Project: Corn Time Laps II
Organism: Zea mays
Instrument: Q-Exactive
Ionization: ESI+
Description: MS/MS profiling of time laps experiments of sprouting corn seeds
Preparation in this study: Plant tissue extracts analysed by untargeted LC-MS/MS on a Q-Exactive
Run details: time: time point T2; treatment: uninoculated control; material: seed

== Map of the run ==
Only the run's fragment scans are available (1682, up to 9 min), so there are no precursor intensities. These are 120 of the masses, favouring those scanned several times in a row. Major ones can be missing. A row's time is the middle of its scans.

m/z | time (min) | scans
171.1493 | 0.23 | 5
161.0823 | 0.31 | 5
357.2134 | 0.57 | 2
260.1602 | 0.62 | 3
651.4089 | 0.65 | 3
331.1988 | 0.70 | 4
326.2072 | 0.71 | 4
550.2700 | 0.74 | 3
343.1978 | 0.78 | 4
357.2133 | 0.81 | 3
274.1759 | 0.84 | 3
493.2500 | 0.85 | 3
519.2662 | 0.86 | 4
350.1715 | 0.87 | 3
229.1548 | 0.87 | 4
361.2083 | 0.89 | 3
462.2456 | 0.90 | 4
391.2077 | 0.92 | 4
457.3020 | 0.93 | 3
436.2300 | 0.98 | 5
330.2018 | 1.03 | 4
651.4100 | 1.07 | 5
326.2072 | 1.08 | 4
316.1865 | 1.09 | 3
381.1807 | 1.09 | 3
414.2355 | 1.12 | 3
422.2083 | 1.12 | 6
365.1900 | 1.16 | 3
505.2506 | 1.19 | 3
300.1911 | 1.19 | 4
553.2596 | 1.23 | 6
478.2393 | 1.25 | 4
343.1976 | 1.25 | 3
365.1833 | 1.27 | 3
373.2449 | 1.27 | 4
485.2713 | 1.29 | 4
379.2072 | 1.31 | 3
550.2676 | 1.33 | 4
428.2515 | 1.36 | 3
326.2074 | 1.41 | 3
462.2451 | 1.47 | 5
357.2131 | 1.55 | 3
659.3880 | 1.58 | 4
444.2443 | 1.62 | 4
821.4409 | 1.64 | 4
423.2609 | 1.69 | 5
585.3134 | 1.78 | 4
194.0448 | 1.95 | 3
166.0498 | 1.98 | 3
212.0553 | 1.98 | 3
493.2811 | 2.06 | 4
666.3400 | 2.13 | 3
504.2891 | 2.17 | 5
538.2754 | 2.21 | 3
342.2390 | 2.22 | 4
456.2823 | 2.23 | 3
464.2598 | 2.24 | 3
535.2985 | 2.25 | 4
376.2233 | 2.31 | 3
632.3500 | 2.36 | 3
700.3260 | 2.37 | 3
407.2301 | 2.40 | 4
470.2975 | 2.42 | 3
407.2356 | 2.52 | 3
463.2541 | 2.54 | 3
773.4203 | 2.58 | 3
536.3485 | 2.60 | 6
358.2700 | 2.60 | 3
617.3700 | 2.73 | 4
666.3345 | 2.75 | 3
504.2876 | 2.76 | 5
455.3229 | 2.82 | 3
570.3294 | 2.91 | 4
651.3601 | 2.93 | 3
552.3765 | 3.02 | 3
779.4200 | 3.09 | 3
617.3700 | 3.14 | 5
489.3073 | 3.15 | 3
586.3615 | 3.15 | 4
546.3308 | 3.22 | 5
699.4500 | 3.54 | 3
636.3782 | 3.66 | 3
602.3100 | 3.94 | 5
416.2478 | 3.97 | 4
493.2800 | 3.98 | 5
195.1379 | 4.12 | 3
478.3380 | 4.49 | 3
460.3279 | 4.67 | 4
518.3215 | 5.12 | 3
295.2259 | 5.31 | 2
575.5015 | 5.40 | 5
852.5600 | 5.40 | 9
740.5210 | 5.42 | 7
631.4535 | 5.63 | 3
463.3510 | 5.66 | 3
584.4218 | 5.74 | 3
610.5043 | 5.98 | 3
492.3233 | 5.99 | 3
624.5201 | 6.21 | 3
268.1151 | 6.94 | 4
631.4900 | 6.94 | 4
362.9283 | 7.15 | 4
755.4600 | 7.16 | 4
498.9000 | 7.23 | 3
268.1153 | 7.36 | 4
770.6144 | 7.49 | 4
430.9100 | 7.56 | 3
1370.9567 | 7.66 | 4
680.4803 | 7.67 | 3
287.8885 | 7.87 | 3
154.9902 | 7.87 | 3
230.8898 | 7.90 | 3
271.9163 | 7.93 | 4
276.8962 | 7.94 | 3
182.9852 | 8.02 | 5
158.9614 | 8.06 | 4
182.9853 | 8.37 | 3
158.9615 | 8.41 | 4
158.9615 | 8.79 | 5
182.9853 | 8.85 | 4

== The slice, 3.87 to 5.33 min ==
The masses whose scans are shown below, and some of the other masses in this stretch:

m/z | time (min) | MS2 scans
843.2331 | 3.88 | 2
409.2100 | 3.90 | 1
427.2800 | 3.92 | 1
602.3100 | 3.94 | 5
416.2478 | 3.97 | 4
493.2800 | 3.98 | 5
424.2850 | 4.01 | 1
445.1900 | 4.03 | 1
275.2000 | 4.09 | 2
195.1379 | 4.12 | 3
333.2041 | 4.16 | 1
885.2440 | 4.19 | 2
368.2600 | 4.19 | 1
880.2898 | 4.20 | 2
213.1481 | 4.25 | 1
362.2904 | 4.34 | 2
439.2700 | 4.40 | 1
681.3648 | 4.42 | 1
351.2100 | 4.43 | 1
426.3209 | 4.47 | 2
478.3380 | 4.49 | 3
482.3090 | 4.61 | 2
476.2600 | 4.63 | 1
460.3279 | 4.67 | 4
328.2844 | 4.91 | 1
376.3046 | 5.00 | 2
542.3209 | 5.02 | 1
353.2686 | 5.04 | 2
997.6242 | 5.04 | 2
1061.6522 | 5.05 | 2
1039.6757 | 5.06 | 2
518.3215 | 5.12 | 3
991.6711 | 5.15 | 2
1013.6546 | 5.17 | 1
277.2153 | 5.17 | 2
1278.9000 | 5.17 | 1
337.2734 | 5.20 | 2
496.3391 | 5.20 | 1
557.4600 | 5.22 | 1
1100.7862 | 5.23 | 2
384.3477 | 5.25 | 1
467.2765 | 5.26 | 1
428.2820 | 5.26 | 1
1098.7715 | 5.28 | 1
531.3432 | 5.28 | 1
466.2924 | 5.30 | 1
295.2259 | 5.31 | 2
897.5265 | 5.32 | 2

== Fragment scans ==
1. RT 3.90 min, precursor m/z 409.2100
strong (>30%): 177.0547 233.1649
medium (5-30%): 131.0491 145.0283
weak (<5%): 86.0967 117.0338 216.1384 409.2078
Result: Level 3: related to the [M+H]+ ion of Diferuloyl putrescine, COc1cc(C=CC(=O)NCCCCNC(=O)C=Cc2ccc(O)c(OC)c2)ccc1O, with -O2 (-31.9898 Da). So [M+H]+ of C24H28N2O4. Reads as two oxygens fewer. Treat the relationship as a lead only.
Peak assignments:
  117.0338 = C8H5O+
  145.0283 = C9H5O2+
  177.0547 = C10H9O3+
  216.1384 = C14H18NO+ loss of C10H11NO3
  233.1649 = C14H21N2O+ loss of C10H8O3
  409.2078 = C24H29N2O4+ (precursor)

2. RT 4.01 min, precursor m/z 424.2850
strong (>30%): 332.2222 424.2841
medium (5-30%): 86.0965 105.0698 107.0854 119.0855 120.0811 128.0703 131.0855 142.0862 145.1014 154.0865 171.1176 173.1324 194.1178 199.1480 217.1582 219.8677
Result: Composition C27H38NO3+; not identified further. Estimated probability 0.98.
Peak assignments:
  86.0965 = C5H12N+
  105.0698 = C8H9+
  107.0854 = C8H11+
  119.0855 = C9H11+
  120.0811 = C8H10N+
  128.0703 = C6H10NO2+
  131.0855 = C10H11+
  142.0862 = C7H12NO2+
  145.1014 = C11H13+
  154.0865 = C8H12NO2+
  171.1176 = C13H15+
  173.1324 = C13H17+
  194.1178 = C11H16NO2+
  199.1480 = C15H19+
  217.1582 = C15H21O+
  332.2222 = C20H30NO3+ loss of C7H8
  424.2841 = C27H38NO3+ (precursor)

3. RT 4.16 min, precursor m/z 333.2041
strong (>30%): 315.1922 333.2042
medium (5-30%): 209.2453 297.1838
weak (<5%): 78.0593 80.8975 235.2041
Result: Composition C18H30NaO4+; not identified further. This ion alone may not settle the call. Estimated probability 0.91.
Peak assignments:
  315.1922 = C18H28NaO3+ loss of H2O
  333.2042 = C18H30NaO4+ (precursor)

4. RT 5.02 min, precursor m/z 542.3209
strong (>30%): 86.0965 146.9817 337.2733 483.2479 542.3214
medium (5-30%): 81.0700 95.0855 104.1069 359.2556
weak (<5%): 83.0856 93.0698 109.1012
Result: Composition C26H50NNaO7P+; not identified further. Estimated probability 0.98.
Peak assignments:
  81.0700 = C6H9+
  86.0965 = C5H12N+
  95.0855 = C7H11+
  104.1069 = C5H14NO+
  109.1012 = C8H13+
  146.9817 = C2H5NaO4P+
  483.2479 = C23H41NaO7P+ loss of C3H9N
  542.3214 = C26H50NNaO7P+ (precursor)

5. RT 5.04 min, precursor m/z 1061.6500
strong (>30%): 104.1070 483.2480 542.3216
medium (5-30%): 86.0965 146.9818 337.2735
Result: Composition C52H100N2NaO14P2+; not identified further. Estimated probability 0.91.
Peak assignments:
  86.0965 = C5H12N+
  104.1070 = C5H14NO+
  146.9818 = C2H5NaO4P+

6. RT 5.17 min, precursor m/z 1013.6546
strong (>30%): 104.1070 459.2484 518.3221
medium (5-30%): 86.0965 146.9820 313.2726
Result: Composition C48H100N2NaO14P2+; not identified further. Estimated probability 0.99.
Peak assignments:
  86.0965 = C5H12N+
  104.1070 = C5H14NO+
  146.9820 = C2H5NaO4P+

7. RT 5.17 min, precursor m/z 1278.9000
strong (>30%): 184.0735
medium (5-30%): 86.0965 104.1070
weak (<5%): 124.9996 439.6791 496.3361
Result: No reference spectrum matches. No confident formula. Small ions: 104.1070 C5H14NO+, 86.0965 C5H12N+. Commonly read as 104.1070 (choline), though other structures fit.

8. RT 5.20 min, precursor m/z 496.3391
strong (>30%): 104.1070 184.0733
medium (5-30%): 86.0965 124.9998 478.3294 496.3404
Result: Level 3: LPC 16:0 | C24H50NO7P | [M+H]+. The spectrum gives chain length, not branching or attachment site.
Peak assignments:
  86.0965 = C5H12N+
  104.1070 = C5H14NO+
  124.9998 = C2H6O4P+
  184.0733 = C5H15NO4P+
  478.3294 = C24H49NO6P+ loss of H2O
  496.3404 = C24H51NO7P+ (precursor)

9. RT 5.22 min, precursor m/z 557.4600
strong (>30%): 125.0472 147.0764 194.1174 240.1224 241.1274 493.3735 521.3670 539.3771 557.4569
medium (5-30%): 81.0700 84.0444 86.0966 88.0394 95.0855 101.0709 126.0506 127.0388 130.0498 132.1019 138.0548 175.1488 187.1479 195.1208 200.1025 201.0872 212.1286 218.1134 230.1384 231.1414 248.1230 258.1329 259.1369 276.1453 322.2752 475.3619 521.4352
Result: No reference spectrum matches. No confident formula. Small ions: 130.0498 C5H8NO3+, 101.0709 C4H9N2O+, 95.0855 C7H11+, 88.0394 C3H6NO2+, 86.0966 C5H12N+, 84.0444 C4H6NO+, 81.0700 C6H9+.

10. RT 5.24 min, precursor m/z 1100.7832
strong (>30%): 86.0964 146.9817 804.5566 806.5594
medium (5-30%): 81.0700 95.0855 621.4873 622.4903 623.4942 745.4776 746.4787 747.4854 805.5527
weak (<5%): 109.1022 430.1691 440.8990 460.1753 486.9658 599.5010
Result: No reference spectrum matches. No confident formula. Small ions: 95.0855 C7H11+, 86.0964 C5H12N+, 81.0700 C6H9+. Commonly read as 86.0964 (leucine or isoleucine immonium), though other structures fit.

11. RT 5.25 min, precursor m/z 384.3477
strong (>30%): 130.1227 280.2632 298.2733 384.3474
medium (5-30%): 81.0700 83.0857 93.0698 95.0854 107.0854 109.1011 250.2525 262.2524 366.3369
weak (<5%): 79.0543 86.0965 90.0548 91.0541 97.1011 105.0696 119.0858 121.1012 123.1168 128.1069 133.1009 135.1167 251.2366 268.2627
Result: A weak lead: Cer 23:1;O2, C23H45NO3, [M+H]+. Estimated probability 0.64.
Peak assignments:
  79.0543 = C6H7+
  81.0700 = C6H9+
  83.0857 = C6H11+
  90.0548 = C3H8NO2+
  91.0541 = C7H7+
  93.0698 = C7H9+
  95.0854 = C7H11+
  97.1011 = C7H13+
  105.0696 = C8H9+
  107.0854 = C8H11+
  109.1011 = C8H13+
  119.0858 = C9H11+
  121.1012 = C9H13+
  123.1168 = C9H15+
  130.1227 = C7H16NO+
  133.1009 = C10H13+
  135.1167 = C10H15+
  250.2525 = C17H32N+ loss of C6H14O3
  251.2366 = C17H31O+ loss of C6H15NO2
  268.2627 = C17H34NO+ loss of C6H12O2
  280.2632 = C18H34NO+ loss of C5H12O2
  298.2733 = C18H36NO2+ loss of C5H10O
  366.3369 = C23H44NO2+ loss of H2O
  384.3474 = C23H46NO3+ (precursor)

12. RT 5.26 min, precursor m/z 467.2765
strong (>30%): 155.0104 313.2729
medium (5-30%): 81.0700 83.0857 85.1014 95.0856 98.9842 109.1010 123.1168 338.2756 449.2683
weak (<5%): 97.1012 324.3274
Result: Tentative composition C22H44O8P+. Estimated probability 0.68.
Peak assignments:
  81.0700 = C6H9+
  83.0857 = C6H11+
  85.1014 = C6H13+
  95.0856 = C7H11+
  98.9842 = H4O4P+
  109.1010 = C8H13+
  123.1168 = C9H15+
  155.0104 = C3H8O5P+
  313.2729 = C19H37O3+ loss of C3H7O5P
  449.2683 = C22H42O7P+ loss of H2O

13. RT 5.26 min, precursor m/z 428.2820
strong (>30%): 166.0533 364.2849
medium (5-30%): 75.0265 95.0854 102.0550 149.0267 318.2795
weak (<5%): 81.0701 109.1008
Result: C23H42NO4S+; most likely C23H41NO4S as [M+H]+. No structure assigned. Estimated probability 0.98.
Peak assignments:
  75.0265 = C3H7S+
  81.0701 = C6H9+
  95.0854 = C7H11+
  102.0550 = C4H8NO2+
  149.0267 = C5H9O3S+
  166.0533 = C5H12NO3S+
  318.2795 = C21H36NO+ loss of C2H6O3S
  364.2849 = C22H38NO3+ loss of CH4OS

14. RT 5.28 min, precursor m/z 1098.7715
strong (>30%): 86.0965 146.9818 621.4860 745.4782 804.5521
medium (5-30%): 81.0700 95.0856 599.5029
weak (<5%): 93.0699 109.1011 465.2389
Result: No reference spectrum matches. No confident formula. Small ions: 95.0856 C7H11+, 86.0965 C5H12N+, 81.0700 C6H9+. Commonly read as 86.0965 (leucine or isoleucine immonium), though other structures fit.

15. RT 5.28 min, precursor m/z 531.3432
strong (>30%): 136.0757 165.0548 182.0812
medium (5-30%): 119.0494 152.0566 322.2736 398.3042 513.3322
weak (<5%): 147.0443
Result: C30H47N2O6+; most likely C30H46N2O6 as [M+H]+. No structure assigned. Estimated probability 1.00.
Peak assignments:
  119.0494 = C8H7O+
  136.0757 = C8H10NO+
  165.0548 = C9H9O3+
  182.0812 = C9H12NO3+
  322.2736 = C20H36NO2+
  398.3042 = C26H40NO2+ loss of C4H7NO4
  513.3322 = C30H45N2O5+ loss of H2O
Chance of each structure for C30H46N2O6 [M+H]+:
  CCCCCC=CCC=CCCCCCCCC(=O)NC(CO)C(=O)NC(Cc1ccc(O)cc1)C(=O)O (in silico), p=13%
  CCCCCC=CCC=CCCCCCCCC(=O)NC(Cc1ccc(O)cc1)C(=O)NC(CO)C(=O)O (in silico), p=10%
  other, p=77%

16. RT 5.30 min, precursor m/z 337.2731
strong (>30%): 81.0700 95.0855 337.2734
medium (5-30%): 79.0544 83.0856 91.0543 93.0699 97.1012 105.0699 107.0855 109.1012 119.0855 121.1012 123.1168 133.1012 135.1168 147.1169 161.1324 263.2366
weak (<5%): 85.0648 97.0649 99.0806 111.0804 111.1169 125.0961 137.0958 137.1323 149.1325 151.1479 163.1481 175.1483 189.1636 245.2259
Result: A weak lead: MG 18:2, C21H38O4, [M+H-H2O]+. Estimated probability 0.58.
Peak assignments:
  79.0544 = C6H7+
  81.0700 = C6H9+
  83.0856 = C6H11+
  91.0543 = C7H7+
  93.0699 = C7H9+
  95.0855 = C7H11+
  97.0649 = C6H9O+
  97.1012 = C7H13+
  99.0806 = C6H11O+
  105.0699 = C8H9+
  107.0855 = C8H11+
  109.1012 = C8H13+
  111.0804 = C7H11O+
  111.1169 = C8H15+
  119.0855 = C9H11+
  121.1012 = C9H13+
  123.1168 = C9H15+
  133.1012 = C10H13+
  135.1168 = C10H15+
  137.1323 = C10H17+
  147.1169 = C11H15+ loss of C10H22O3
  149.1325 = C11H17+ loss of C10H20O3
  161.1324 = C12H17+ loss of C9H20O3
  163.1481 = C12H19+ loss of C9H18O3
  175.1483 = C13H19+ loss of C8H18O3
  245.2259 = C18H29+ loss of C3H8O3
  263.2366 = C18H31O+ loss of C3H6O2
  337.2734 = C21H37O3+ (precursor)

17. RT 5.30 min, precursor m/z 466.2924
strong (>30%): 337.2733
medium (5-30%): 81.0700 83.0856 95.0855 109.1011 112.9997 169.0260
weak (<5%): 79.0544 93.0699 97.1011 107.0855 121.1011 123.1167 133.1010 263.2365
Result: [M+NH4]+ of C22H41O7P; a weak lead is CCCCCC=CCC=CCCCCCCCC(=O)OCC(O)COP(=O)(O)OC or something close to it. Estimated probability 0.52. Class: Glycerophospholipids.
Peak assignments:
  81.0700 = C6H9+
  83.0856 = C6H11+
  93.0699 = C7H9+
  95.0855 = C7H11+
  97.1011 = C7H13+
  109.1011 = C8H13+
  112.9997 = CH6O4P+
  123.1167 = C9H15+
  169.0260 = C4H10O5P+
  263.2365 = C18H31O+
  337.2733 = C21H37O3+

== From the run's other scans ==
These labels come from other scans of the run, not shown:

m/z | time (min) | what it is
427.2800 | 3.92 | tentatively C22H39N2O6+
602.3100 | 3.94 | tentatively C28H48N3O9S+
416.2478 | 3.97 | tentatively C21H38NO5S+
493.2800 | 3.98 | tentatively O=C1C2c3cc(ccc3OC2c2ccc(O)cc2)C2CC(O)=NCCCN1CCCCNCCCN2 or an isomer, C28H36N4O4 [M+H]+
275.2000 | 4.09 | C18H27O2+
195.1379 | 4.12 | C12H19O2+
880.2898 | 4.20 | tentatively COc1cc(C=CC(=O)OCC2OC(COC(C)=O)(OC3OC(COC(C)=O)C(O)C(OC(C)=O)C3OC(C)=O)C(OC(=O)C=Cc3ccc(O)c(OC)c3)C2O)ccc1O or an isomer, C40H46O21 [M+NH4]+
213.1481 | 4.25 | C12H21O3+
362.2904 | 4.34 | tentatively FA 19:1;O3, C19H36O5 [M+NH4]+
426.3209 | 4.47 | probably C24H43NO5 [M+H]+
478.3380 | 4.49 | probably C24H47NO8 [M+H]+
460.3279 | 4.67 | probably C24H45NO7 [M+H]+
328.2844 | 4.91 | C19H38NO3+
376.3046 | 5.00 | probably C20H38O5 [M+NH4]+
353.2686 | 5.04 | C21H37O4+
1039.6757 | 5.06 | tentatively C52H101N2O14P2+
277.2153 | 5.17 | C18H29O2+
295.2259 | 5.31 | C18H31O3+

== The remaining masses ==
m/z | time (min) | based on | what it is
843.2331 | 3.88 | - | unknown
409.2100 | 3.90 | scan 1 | probably C24H28N2O4 [M+H]+
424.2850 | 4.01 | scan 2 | C27H38NO3+
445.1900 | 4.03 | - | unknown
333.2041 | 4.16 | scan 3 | probably C18H30NaO4+
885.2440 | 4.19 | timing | probably [M+Na]+ of the molecule that gives 880.2898 (C40H46O21)
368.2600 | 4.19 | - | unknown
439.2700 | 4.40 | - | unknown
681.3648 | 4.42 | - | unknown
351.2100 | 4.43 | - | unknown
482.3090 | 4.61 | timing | probably [M+Na]+ of the molecule that gives 460.3279 (C24H45NO7)
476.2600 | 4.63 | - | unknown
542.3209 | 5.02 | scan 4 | C26H50NNaO7P+
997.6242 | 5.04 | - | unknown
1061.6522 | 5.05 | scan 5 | C52H100N2NaO14P2+
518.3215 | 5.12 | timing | probably [M+Na]+ of the molecule that gives 496.3391 (LPC 16:0)
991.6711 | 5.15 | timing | probably [2M+H]+ of the molecule that gives 496.3391 (LPC 16:0)
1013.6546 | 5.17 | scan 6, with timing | probably [2M+Na]+ of the molecule that gives 496.3391 (LPC 16:0)
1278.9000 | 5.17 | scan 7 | unknown
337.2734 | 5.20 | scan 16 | tentatively MG 18:2, C21H38O4 [M+H-H2O]+
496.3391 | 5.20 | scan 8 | LPC 16:0, C24H50NO7P [M+H]+
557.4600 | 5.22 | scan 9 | unknown
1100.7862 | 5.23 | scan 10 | unknown
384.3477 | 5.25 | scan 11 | tentatively Cer 23:1;O2, C23H45NO3 [M+H]+
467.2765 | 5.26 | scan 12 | tentatively C22H44O8P+
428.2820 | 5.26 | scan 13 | probably C23H41NO4S [M+H]+
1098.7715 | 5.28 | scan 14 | unknown
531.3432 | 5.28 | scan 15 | probably C30H46N2O6 [M+H]+
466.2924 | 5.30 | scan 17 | tentatively CCCCCC=CCC=CCCCCCCCC(=O)OCC(O)COP(=O)(O)OC or an isomer, C22H41O7P [M+NH4]+
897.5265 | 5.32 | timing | probably [2M+H]+ of the molecule that gives 466.2924 (tentatively CCCCCC=CCC=CCCCCCCCC(=O)OCC(O)COP(=O)(O)OC or an isomer)

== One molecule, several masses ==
- At 4.20 min, 2 masses probably come from one molecule, tentatively COc1cc(C=CC(=O)OCC2OC(COC(C)=O)(OC3OC(COC(C)=O)C(O)C(OC(C)=O)C3OC(C)=O)C(OC(=O)C=Cc3ccc(O)c(OC)c3)C2O)ccc1O or an isomer (C40H46O21): 880.2898 [M+NH4]+ and 885.2440 [M+Na]+.
- At 4.67 min, 2 masses probably come from one molecule, C24H45NO7: 460.3279 [M+H]+ and 482.3090 [M+Na]+.
- At 5.20 min, 4 masses probably come from one molecule, LPC 16:0 (C24H50NO7P): 496.3391 [M+H]+, 518.3215 [M+Na]+, 991.6711 [2M+H]+ and 1013.6546 [2M+Na]+.
- At 5.30 min, 2 masses probably come from one molecule, tentatively CCCCCC=CCC=CCCCCCCCC(=O)OCC(O)COP(=O)(O)OC or an isomer (C22H41O7P): 466.2924 [M+NH4]+ and 897.5265 [2M+H]+.